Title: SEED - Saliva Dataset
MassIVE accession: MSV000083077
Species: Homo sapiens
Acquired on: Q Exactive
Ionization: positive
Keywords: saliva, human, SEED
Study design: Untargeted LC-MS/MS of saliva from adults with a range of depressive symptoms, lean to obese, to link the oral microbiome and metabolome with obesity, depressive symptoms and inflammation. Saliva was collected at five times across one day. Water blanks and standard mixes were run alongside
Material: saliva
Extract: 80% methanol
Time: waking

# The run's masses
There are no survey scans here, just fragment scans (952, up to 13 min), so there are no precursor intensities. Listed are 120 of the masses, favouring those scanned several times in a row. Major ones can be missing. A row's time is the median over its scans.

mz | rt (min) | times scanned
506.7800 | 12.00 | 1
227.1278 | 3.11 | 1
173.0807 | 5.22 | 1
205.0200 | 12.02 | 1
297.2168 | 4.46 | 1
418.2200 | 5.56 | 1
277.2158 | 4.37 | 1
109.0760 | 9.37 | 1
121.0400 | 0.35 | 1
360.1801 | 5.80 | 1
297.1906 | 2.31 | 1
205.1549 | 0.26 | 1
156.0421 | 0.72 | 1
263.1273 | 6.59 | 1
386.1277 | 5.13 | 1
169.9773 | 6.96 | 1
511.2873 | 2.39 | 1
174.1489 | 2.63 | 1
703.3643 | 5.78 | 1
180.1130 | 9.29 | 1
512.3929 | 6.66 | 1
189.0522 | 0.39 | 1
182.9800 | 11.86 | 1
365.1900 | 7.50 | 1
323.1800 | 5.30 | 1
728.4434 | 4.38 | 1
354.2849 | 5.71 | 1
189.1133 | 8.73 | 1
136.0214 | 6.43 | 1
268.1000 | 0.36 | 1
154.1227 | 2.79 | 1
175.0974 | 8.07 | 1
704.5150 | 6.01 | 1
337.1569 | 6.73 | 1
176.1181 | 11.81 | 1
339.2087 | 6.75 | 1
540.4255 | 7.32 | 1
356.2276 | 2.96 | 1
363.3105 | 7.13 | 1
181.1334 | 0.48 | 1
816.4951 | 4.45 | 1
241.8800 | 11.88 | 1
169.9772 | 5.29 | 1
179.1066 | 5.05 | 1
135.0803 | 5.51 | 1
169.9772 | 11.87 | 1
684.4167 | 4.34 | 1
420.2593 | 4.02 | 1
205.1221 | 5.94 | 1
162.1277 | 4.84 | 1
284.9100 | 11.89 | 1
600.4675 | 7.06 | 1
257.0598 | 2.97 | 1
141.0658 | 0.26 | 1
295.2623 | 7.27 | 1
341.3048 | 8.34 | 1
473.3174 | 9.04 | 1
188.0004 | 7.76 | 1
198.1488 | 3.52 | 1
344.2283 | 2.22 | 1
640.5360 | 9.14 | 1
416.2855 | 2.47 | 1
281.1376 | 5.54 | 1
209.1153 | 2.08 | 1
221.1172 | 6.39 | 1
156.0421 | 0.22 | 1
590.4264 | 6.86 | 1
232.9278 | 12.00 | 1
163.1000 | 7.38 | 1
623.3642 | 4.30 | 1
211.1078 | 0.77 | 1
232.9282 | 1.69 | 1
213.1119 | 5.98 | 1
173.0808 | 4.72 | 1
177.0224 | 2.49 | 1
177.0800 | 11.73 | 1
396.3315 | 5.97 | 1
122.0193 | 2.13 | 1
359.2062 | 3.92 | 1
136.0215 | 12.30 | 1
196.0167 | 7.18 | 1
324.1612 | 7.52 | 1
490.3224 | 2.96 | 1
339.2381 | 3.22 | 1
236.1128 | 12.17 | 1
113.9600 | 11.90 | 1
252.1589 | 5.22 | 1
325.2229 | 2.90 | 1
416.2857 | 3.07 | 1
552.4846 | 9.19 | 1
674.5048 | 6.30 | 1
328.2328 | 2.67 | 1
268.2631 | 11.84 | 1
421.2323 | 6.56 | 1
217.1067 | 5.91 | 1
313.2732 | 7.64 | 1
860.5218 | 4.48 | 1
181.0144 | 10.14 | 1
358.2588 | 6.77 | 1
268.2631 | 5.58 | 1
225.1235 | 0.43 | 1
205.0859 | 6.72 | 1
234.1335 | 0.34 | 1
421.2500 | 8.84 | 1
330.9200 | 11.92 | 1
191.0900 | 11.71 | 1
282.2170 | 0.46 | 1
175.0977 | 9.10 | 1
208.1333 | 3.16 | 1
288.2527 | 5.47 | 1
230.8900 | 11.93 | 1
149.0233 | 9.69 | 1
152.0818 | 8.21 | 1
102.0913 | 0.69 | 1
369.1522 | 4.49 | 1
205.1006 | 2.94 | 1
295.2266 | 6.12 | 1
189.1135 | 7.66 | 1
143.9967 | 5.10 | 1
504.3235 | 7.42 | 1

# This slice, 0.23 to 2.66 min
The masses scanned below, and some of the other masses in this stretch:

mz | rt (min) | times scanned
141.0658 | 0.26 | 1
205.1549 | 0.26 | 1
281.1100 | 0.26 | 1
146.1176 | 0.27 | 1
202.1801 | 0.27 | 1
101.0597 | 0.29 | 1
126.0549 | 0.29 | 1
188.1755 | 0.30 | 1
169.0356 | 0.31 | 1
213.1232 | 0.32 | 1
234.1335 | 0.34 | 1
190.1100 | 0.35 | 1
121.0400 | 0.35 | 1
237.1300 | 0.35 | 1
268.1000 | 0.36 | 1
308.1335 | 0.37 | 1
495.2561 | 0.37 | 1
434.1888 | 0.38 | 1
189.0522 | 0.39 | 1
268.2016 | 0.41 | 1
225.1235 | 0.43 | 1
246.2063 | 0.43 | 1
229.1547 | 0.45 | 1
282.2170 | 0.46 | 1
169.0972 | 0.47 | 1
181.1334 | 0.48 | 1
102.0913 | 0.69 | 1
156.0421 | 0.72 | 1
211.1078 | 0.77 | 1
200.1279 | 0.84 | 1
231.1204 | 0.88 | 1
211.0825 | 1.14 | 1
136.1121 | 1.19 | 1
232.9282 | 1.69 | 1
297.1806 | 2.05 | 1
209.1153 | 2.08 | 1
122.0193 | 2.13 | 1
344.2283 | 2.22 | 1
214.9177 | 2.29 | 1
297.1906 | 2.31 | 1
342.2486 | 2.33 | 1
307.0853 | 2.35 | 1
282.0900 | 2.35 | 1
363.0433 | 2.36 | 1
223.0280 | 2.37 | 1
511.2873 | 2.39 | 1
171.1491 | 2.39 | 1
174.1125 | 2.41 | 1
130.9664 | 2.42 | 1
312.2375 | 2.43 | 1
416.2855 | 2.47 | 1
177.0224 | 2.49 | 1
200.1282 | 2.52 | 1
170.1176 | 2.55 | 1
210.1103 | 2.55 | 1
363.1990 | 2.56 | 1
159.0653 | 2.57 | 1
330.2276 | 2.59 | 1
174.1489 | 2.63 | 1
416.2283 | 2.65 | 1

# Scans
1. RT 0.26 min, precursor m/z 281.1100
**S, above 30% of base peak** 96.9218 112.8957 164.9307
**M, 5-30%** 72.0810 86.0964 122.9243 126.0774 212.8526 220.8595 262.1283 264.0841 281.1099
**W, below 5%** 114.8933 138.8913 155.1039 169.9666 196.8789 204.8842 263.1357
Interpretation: Precursor loses NH3 to 264.0841. Low-mass fragments fit 86.0964 C5H12N+, 72.0810 C4H10N+.

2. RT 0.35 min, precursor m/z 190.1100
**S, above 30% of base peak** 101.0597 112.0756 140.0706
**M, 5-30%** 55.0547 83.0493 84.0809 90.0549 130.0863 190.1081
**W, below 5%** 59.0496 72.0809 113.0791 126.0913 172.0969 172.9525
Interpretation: Low-mass fragments fit 84.0809 C5H10N+, 55.0547 C4H7+.

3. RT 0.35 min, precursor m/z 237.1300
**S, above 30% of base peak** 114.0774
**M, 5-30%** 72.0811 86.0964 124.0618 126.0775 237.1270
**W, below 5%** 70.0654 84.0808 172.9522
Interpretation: No confident match or formula.

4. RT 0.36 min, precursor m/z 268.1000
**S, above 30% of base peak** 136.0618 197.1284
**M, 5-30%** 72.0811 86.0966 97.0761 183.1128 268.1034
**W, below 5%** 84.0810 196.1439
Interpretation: Low-mass fragments fit 86.0966 C5H12N+, 72.0811 C4H10N+.

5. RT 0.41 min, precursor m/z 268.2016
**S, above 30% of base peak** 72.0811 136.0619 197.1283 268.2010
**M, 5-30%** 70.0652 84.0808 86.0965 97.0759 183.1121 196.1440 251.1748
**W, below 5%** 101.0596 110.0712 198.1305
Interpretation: Best ion formula, uncertain: C14H26N3O2+.
Peaks:
- 70.0652: C4H8N+ loss of C10H18N2O2
- 72.0811: C4H10N+ loss of C10H16N2O2
- 84.0808: C5H10N+ loss of C9H16N2O2
- 86.0965: C5H12N+ loss of C9H14N2O2
- 97.0759: C5H9N2+ loss of C9H17NO2
- 101.0596: C5H9O2+ loss of C9H17N3
- 183.1121: C9H15N2O2+ loss of C5H11N
- 196.1440: C10H18N3O+ loss of C4H8O
- 197.1283: C10H17N2O2+ loss of C4H9N
- 251.1748: C14H23N2O2+ loss of NH3
- 268.2010: C14H26N3O2+ (precursor)

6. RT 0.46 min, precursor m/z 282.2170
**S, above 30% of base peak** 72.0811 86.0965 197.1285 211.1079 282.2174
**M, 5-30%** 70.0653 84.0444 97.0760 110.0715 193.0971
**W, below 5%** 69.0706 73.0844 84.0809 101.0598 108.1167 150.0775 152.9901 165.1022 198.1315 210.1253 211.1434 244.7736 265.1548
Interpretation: Low-mass fragments fit 110.0715 C5H8N3+, 97.0760 C5H9N2+, 86.0965 C5H12N+, 84.0809 C5H10N+, 84.0444 C4H6NO+, 72.0811 C4H10N+, 70.0653 C4H8N+. Candidate ion formulas, none certain: C15H28N3O2+, score 0.16.

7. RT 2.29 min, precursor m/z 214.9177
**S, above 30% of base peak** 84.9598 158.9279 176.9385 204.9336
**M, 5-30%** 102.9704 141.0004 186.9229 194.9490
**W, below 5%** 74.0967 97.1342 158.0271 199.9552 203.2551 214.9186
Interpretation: Reads as inorganic or metal-containing ion.

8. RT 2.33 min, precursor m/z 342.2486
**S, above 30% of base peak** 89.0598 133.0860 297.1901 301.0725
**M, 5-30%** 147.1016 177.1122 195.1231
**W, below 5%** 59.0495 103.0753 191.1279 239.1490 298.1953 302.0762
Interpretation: Likely formula C15H32O7 ([M+NH4]+, ion C15H36NO7+). A better scan would help confirm this.
Peaks:
- 59.0495: C3H7O+
- 89.0598: C4H9O2+
- 133.0860: C6H13O3+
- 147.1016: C7H15O3+
- 177.1122: C8H17O4+
- 195.1231: C8H19O5+ loss of C7H17NO2
- 297.1901: C13H29O7+ loss of C2H7N
Chance of each structure for C15H32O7 [M+NH4]+:
- CC(C)OCCOCCOCCOCCOCCOCCO, p=0.10
- CCCOCCOCCOCCOCCOCCOCCO, p=0.03
- none of these, p=0.87

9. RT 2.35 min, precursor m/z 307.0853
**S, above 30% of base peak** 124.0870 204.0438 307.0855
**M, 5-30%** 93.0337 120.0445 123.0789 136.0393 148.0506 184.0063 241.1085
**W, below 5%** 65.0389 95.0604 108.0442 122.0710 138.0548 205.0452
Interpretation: [M+H]+ of C13H14N4O3S, probably Cc1cc(C)nc(NS(=O)(=O)c2ccc(NC=O)cc2)n1. Class: Benzene and substituted derivatives.
Peaks:
- 65.0389: C5H5+
- 93.0337: C6H5O+
- 95.0604: C5H7N2+
- 108.0442: C6H6NO+ loss of C7H9N3O2S
- 120.0445: C7H6NO+ loss of C6H9N3O2S
- 122.0710: C6H8N3+ loss of C7H7NO3S
- 123.0789: C6H9N3+•
- 124.0870: C6H10N3+ loss of C7H5NO3S
- 136.0393: C7H6NO2+ loss of C6H9N3OS
- 138.0548: C7H8NO2+ loss of C6H7N3OS
- 148.0506: C7H6N3O+ loss of C6H9NO2S
- 184.0063: C7H6NO3S+ loss of C6H9N3
- 204.0438: C6H10N3O3S+ loss of C7H5N
- 241.1085: C13H13N4O+ loss of H2O2S
- 307.0855: C13H15N4O3S+ (precursor)
Chance of each structure for C13H14N4O3S [M+H]+:
- Cc1cc(C)nc(NS(=O)(=O)c2ccc(NC=O)cc2)n1, p=0.73
- none of these, p=0.27

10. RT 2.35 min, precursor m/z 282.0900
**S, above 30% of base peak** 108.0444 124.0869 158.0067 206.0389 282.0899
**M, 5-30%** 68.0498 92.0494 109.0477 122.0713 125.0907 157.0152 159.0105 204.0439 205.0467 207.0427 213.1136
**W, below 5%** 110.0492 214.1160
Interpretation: Low-mass fragments fit 124.0869 C6H10N3+, 122.0713 C6H8N3+, 108.0444 C6H6NO+, 92.0494 C6H6N+, 68.0498 C4H6N+.

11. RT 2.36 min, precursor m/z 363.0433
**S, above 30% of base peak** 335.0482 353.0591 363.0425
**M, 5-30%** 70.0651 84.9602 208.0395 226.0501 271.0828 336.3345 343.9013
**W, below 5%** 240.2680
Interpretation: Precursor loses CO to 335.0482. Low-mass fragments fit 70.0651 C4H8N+.

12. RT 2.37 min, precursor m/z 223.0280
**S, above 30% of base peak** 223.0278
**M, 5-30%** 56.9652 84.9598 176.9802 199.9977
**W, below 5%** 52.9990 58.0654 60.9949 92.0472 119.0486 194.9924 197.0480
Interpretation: Reads as inorganic or metal-containing ion.

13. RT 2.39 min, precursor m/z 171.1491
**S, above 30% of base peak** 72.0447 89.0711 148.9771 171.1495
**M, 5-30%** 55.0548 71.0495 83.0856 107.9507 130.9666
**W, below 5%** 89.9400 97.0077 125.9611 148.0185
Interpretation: Tentatively 3-Cyclohexyl-1,1-dimethylurea, CN(C)C(=O)NC1CCCCC1 (C9H18N2O, [M+H]+).
Peaks:
- 55.0548: C4H7+ loss of C5H12N2O
- 71.0495: C4H7O+ loss of C5H12N2
- 72.0447: C3H6NO+ loss of C6H13N
- 83.0856: C6H11+ loss of C3H8N2O
- 89.0711: C3H9N2O+ loss of C6H10
- 171.1495: C9H19N2O+ (precursor)
Chance of each structure for C9H18N2O [M+H]+:
- 3-Cyclohexyl-1,1-dimethylurea, CN(C)C(=O)NC1CCCCC1, p=0.59
- none of these, p=0.41

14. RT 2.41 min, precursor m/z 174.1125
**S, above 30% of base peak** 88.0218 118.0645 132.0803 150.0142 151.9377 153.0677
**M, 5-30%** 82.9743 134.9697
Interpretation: Best ion formula, uncertain: C8H16NO3+.

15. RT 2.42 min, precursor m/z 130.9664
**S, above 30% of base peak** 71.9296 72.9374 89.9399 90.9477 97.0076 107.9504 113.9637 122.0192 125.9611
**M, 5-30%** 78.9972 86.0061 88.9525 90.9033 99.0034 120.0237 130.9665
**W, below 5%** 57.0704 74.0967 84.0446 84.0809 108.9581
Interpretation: Likely iron adduct ion: FeC2H5NO2+.

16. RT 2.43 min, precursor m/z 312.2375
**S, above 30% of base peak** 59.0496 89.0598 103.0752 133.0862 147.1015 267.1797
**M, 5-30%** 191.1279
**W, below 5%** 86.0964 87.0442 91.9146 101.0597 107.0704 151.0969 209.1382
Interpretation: Likely formula C14H30O6 ([M+NH4]+, ion C14H34NO6+). A better scan would help confirm this.
Peaks:
- 59.0496: C3H7O+
- 89.0598: C4H9O2+
- 101.0597: C5H9O2+
- 103.0752: C5H11O2+
- 107.0704: C4H11O3+
- 133.0862: C6H13O3+
- 147.1015: C7H15O3+
- 151.0969: C6H15O4+ loss of C8H19NO2
- 209.1382: C9H21O5+ loss of C5H13NO
- 267.1797: C12H27O6+ loss of C2H7N

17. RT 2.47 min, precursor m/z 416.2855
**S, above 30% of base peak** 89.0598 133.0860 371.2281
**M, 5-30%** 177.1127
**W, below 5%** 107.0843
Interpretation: Likely formula C18H38O9 ([M+NH4]+, ion C18H42NO9+). Class: Organooxygen compounds.
Peaks:
- 89.0598: C4H9O2+
- 133.0860: C6H13O3+
- 177.1127: C8H17O4+
- 371.2281: C16H35O9+ loss of C2H7N
Chance of each structure for C18H38O9 [M+NH4]+:
- 3,6,9,12,15,18,21,24-octaoxahexacosan-1-ol, CCOCCOCCOCCOCCOCCOCCOCCOCCO, p=0.41
- none of these, p=0.59

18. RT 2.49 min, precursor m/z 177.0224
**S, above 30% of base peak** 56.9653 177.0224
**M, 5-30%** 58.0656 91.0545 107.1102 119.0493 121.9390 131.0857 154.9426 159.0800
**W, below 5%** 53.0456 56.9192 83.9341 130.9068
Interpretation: No confident match or formula.

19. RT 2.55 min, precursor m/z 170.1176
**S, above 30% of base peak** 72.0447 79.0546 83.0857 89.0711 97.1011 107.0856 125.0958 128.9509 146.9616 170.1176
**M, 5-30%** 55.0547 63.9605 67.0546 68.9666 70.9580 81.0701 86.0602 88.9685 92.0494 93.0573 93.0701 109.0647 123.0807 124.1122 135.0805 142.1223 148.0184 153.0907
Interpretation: Ion formula C9H16NO2+; adduct and structure open.
Peaks:
- 55.0547: C4H7+ loss of C5H9NO2
- 67.0546: C5H7+ loss of C4H9NO2
- 72.0447: C3H6NO+ loss of C6H10O
- 79.0546: C6H7+ loss of C3H9NO2
- 81.0701: C6H9+ loss of C3H7NO2
- 83.0857: C6H11+ loss of C3H5NO2
- 86.0602: C4H8NO+ loss of C5H8O
- 92.0494: C6H6N+
- 93.0701: C7H9+ loss of C2H7NO2
- 97.1011: C7H13+ loss of C2H3NO2
- 107.0856: C8H11+ loss of CH5NO2
- 109.0647: C7H9O+ loss of C2H7NO
- 123.0807: C8H11O+ loss of CH5NO
- 124.1122: C8H14N+ loss of CH2O2
- 125.0958: C8H13O+ loss of CH3NO
- 135.0805: C9H11O+ loss of H2O + NH3
- 142.1223: C8H16NO+ loss of CO
- 153.0907: C9H13O2+ loss of NH3
- 170.1176: C9H16NO2+ (precursor)

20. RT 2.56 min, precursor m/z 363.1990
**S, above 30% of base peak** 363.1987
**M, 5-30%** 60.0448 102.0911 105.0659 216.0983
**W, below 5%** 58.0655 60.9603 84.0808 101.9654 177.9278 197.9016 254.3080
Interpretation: Low-mass fragments fit 105.0659 C3H9N2O2+, 102.0911 C5H12NO+, 84.0808 C5H10N+, 60.0448 C2H6NO+, 58.0655 C3H8N+. Candidate ion formulas, none certain: C13H27N6O6+, score 0.25.

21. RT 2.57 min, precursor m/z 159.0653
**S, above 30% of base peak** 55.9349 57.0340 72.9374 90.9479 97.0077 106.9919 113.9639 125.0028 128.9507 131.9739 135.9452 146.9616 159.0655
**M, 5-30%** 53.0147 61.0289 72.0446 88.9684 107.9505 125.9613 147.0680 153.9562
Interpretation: Best ion formula, uncertain: C7H11O4+. A better scan would help confirm this. Some main peaks are unassigned, so the spectrum may be mixed.

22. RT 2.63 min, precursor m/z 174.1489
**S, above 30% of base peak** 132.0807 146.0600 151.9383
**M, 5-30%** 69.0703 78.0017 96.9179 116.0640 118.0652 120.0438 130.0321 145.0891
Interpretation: Ion formula C9H20NO2+; adduct and structure open.

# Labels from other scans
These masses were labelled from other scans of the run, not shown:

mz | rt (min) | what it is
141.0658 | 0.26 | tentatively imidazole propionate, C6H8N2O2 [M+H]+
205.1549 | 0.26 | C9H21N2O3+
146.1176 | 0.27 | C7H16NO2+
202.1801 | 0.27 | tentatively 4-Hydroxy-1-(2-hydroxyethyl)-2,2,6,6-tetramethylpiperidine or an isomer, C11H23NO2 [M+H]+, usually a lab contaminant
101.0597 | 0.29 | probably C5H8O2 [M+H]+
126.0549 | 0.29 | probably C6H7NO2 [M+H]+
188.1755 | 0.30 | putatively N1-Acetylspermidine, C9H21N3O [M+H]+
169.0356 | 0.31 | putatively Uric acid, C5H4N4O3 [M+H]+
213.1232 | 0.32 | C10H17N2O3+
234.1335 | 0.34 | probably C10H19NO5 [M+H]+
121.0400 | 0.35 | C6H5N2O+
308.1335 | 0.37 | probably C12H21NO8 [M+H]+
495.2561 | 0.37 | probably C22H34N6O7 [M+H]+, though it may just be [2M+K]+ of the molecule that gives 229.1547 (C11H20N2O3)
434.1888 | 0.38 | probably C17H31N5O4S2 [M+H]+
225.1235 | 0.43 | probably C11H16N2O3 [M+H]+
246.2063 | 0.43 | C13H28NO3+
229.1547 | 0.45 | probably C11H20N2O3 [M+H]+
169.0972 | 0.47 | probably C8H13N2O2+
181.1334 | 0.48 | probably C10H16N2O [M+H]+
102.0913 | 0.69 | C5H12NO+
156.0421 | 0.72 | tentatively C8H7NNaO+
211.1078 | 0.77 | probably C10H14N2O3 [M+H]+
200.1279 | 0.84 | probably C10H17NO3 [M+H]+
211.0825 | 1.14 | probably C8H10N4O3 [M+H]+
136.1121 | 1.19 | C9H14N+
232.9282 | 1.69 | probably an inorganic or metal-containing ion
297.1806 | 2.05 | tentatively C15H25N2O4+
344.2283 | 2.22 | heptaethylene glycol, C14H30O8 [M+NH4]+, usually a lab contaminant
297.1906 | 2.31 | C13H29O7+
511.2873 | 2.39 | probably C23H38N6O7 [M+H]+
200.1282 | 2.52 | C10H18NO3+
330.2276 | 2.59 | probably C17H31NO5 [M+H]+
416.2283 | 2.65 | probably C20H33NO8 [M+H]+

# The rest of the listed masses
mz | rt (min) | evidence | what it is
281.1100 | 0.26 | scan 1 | no label
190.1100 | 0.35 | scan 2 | no label
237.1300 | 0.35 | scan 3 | no label
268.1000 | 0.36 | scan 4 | no label
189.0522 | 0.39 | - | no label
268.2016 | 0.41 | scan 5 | tentatively C14H26N3O2+
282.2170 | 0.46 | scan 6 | no label
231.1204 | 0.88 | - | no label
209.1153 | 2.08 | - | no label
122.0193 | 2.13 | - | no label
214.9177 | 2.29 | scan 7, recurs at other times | probably an inorganic or metal-containing ion (perhaps background, or a peak's tail)
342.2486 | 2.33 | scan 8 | probably C15H32O7 [M+NH4]+
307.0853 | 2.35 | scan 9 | likely Cc1cc(C)nc(NS(=O)(=O)c2ccc(NC=O)cc2)n1, C13H14N4O3S [M+H]+
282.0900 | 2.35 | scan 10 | no label
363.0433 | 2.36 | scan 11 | no label
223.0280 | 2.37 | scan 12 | probably an inorganic or metal-containing ion
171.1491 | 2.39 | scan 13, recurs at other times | tentatively 3-Cyclohexyl-1,1-dimethylurea, C9H18N2O [M+H]+ (perhaps background, or a peak's tail)
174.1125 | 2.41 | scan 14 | tentatively C8H16NO3+
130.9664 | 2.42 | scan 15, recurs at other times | probably an iron adduct ion (perhaps background, or a peak's tail)
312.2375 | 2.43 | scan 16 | probably C14H30O6 [M+NH4]+
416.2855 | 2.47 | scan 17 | probably C18H38O9 [M+NH4]+, in a PEG-type series, so probably a contaminant
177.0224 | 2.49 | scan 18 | no label
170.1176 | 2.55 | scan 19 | C9H16NO2+
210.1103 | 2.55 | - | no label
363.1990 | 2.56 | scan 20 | no label
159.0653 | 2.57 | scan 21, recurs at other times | tentatively C7H11O4+ (the spectrum may be mixed) (perhaps background, or a peak's tail)
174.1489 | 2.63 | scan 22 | probably C9H20NO2+